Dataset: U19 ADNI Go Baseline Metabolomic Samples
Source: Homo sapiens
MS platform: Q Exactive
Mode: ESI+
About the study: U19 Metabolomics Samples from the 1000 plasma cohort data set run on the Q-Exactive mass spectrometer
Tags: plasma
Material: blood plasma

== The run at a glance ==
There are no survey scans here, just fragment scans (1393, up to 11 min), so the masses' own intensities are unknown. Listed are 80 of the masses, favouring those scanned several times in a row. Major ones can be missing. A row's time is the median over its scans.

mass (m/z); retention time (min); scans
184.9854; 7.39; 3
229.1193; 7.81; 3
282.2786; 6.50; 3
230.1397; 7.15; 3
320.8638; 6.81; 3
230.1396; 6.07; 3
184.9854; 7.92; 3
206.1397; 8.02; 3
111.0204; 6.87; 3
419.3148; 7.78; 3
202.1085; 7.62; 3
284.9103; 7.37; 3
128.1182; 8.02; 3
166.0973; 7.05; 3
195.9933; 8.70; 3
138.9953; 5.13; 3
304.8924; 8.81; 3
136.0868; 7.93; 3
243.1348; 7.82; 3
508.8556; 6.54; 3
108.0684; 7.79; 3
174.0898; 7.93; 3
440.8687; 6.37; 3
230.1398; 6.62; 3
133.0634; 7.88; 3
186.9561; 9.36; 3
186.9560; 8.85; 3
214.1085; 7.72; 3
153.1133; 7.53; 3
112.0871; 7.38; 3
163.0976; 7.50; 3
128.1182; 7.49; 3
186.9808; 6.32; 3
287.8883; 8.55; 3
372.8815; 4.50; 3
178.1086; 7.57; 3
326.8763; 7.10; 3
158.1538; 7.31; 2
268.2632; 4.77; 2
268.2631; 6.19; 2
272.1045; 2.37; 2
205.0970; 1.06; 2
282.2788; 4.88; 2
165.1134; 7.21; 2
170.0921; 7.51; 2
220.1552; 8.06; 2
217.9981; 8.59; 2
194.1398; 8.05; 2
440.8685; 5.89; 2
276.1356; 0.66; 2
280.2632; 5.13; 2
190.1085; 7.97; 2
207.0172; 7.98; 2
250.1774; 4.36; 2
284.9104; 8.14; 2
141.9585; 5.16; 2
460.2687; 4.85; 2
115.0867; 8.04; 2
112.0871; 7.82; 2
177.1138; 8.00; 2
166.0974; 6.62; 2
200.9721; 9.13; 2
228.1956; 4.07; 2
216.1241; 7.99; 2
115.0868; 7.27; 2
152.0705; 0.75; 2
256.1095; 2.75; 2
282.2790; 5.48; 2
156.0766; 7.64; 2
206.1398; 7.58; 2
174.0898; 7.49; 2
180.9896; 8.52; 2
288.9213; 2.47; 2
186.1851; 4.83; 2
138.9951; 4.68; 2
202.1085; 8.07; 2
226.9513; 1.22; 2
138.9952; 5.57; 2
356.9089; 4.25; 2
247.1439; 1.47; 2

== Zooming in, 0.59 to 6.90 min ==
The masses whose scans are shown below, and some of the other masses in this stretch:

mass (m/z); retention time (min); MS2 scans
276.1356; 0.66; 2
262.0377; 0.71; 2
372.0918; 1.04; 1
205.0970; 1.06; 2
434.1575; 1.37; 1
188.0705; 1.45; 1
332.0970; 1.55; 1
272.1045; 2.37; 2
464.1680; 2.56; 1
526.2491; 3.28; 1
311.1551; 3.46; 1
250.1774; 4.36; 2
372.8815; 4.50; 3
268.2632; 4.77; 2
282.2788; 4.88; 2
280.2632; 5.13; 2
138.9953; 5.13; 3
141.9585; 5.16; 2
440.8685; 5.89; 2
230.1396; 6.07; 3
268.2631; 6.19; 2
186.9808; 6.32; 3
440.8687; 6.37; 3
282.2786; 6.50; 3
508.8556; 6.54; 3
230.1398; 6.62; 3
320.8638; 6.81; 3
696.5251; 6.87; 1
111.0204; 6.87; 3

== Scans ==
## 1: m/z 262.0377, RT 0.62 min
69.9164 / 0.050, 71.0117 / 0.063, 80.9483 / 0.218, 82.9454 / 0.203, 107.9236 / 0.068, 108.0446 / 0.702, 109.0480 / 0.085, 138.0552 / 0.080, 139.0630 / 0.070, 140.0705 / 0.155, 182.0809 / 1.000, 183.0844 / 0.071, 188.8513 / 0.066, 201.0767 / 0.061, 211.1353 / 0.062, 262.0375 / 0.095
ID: C9H12NO6S+; most likely C9H11NO6S as [M+H]+. No structure assigned. Class: Organic sulfuric acids and derivatives.
Assigned peaks:
  108.0446 C6H6NO+
  138.0552 C7H8NO2+
  140.0705 C7H10NO2+
  182.0809 C9H12NO3+ loss of SO3
  262.0375 C9H12NO6S+ (precursor)
Candidates for C9H11NO6S [M+H]+, with the chance of each:
  (4-acetamido-2-methoxyphenyl) hydrogen sulfate, COc1cc(NC(C)=O)ccc1OS(=O)(=O)O 0.28
  COc1ccc(NC(C)=O)cc1OS(=O)(=O)O (in silico) 0.15
  other 0.57

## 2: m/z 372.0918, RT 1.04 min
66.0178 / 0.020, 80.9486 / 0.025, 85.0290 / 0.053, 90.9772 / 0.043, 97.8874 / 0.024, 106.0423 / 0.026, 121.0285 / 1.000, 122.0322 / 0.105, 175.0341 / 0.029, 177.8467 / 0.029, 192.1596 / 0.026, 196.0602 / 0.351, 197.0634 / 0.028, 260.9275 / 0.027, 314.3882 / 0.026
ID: C15H18NO10+; most likely C15H17NO10 as [M+H]+. No structure assigned. Another ion of the same compound would help confirm this.
Assigned peaks:
  85.0290 C4H5O2+
  121.0285 C7H5O2+
  196.0602 C9H10NO4+

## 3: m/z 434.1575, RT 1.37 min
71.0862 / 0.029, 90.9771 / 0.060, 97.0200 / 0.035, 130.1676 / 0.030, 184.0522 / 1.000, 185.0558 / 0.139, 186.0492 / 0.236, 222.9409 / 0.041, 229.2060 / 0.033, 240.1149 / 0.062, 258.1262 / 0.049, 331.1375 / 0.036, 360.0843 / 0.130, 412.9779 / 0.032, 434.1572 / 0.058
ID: C19H29ClNO8+; most likely C19H28ClNO8 as [M+H]+. No structure assigned. Class: Organooxygen compounds.
Assigned peaks:
  184.0522 C9H11ClNO+
  240.1149 C13H19ClNO+
  258.1262 C13H21ClNO2+
  360.0843 C15H19ClNO7+ loss of C4H10O
  434.1572 C19H29ClNO8+ (precursor)

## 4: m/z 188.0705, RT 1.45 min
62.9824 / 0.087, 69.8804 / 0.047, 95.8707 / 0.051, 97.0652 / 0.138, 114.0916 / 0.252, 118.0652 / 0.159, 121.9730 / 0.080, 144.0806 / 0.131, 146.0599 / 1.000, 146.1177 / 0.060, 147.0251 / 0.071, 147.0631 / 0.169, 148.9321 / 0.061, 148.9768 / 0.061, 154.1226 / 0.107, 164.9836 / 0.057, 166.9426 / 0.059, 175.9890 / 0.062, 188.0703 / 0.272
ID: Composition C11H10NO2+; not identified further.
Assigned peaks:
  118.0652 C8H8N+ loss of C3H2O2
  144.0806 C10H10N+ loss of CO2
  146.0599 C9H8NO+ loss of C2H2O
  188.0703 C11H10NO2+ (precursor)

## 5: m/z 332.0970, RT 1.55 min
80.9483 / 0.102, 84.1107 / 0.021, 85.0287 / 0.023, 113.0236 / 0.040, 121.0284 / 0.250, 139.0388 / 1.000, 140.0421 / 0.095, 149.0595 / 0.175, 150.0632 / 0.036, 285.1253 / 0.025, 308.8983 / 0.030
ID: C13H18NO9+; most likely C13H14O9 as [M+NH4]+. No structure assigned. Class: Organooxygen compounds.
Assigned peaks:
  121.0284 C7H5O2+
  139.0388 C7H7O3+
  149.0595 C9H9O2+
Candidates for C13H14O9 [M+NH4]+, with the chance of each:
  1-Salicylate glucuronide, O=C(O)c1ccccc1OC1OC(C(=O)O)C(O)C(O)C1O 0.24
  Salicylacyl glucuronide, O=C(OC1OC(C(=O)O)C(O)C(O)C1O)c1ccccc1O 0.13
  O=C(O)c1ccc(OC2OC(C(=O)O)C(O)C(O)C2O)cc1 0.05
  other 0.58

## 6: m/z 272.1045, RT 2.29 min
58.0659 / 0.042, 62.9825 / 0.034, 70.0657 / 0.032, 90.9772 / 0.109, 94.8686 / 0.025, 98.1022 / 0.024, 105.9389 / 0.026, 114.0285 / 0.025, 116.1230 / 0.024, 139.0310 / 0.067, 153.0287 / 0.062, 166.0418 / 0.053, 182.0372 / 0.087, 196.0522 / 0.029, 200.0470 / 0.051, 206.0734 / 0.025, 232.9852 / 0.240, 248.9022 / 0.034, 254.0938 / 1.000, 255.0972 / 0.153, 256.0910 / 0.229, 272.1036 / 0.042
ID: C13H19ClNO3+; most likely C13H18ClNO3 as [M+H]+. No structure assigned. This scan alone may not settle the call.
Assigned peaks:
  58.0659 C3H8N+
  139.0310 C8H8Cl+
  166.0418 C9H9ClN+
  182.0372 C9H9ClNO+ loss of C4H10O2
  200.0470 C9H11ClNO2+ loss of C4H8O
  254.0938 C13H17ClNO2+ loss of H2O
  272.1036 C13H19ClNO3+ (precursor)
Candidates for C13H18ClNO3 [M+H]+, with the chance of each:
  CC(NC(C)(CO)CO)C(=O)c1cccc(Cl)c1 (in silico) 0.09
  CC1NC(C)(CO)COC1(O)c1cccc(Cl)c1 (in silico) 0.03
  2-(3-chlorophenyl)-4-hydroxy-3,5,5-trimethylmorpholin-2-ol, CC1N(O)C(C)(C)COC1(O)c1cccc(Cl)c1 0.03
  other 0.85

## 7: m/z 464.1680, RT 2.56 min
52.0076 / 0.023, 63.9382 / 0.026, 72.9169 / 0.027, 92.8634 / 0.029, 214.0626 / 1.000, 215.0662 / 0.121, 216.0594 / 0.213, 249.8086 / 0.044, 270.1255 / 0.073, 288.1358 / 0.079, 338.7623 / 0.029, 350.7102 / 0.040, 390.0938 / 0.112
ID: Tentative formulas, best first: C24H25F3NO5+, score 0.24.

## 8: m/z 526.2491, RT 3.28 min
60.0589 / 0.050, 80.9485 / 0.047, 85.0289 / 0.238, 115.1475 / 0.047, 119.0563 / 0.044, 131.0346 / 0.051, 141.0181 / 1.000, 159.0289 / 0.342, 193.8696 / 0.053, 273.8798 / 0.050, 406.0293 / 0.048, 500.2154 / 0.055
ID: C22H40NO13+; most likely C22H36O13 as [M+NH4]+. No structure assigned.
Assigned peaks:
  85.0289 C4H5O2+
  115.1475 C8H19+
  131.0346 C5H7O4+
  141.0181 C6H5O4+
  159.0289 C6H7O5+

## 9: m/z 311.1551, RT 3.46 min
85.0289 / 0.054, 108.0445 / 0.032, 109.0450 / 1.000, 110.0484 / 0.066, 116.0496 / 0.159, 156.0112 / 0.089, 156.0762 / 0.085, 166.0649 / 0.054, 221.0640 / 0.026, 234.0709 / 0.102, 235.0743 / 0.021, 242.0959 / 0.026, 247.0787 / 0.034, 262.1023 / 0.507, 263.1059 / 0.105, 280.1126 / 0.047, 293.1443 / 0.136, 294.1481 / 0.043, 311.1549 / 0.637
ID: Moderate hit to N-desmethyl-citalopram, c1cc(F)ccc1C1(CCCNC)OCc2cc(C#N)ccc21; C19H19FN2O as [M+H]+. The formula is firmer than the structure.
Assigned peaks:
  109.0450 C7H6F+
  166.0649 C12H8N+
  234.0709 C16H9FN+
  262.1023 C18H13FN+
  293.1443 C19H18FN2+ loss of H2O
  311.1549 C19H20FN2O+ (precursor)

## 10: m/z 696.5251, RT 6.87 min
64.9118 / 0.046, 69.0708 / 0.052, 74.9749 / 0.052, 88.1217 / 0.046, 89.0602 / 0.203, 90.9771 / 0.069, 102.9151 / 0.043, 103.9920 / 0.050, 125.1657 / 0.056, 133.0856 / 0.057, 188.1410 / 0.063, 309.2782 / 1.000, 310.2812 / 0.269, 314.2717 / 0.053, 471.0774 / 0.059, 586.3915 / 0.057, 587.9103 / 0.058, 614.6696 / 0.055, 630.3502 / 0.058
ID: By mass alone: 133.0856 C6H13O3+, 89.0602 C4H9O2+. Commonly read as 89.0602 (polyethylene glycol unit), though other structures fit.

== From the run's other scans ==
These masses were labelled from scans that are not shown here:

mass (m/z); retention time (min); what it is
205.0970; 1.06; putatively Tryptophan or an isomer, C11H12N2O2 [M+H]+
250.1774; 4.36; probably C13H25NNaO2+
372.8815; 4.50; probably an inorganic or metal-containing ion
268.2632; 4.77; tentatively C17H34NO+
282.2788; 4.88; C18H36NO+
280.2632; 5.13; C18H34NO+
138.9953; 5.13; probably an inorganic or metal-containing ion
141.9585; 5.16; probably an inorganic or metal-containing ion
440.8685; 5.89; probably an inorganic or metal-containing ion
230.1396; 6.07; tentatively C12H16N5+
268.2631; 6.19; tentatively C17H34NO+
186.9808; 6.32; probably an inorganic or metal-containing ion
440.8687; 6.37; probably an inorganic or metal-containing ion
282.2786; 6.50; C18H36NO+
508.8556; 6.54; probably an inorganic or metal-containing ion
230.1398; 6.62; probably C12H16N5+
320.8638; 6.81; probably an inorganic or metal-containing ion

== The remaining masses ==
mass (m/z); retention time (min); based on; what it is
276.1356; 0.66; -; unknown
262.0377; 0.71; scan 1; probably C9H11NO6S [M+H]+
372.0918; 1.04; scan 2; probably C15H17NO10 [M+H]+
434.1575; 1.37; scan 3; probably C19H28ClNO8 [M+H]+
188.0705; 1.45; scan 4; C11H10NO2+
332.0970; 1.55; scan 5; probably C13H14O9 [M+NH4]+
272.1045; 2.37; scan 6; probably C13H18ClNO3 [M+H]+
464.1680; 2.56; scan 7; unknown
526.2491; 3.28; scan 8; probably C22H36O13 [M+NH4]+
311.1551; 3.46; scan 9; tentatively N-desmethyl-citalopram or an isomer, C19H19FN2O [M+H]+
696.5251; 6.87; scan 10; unknown
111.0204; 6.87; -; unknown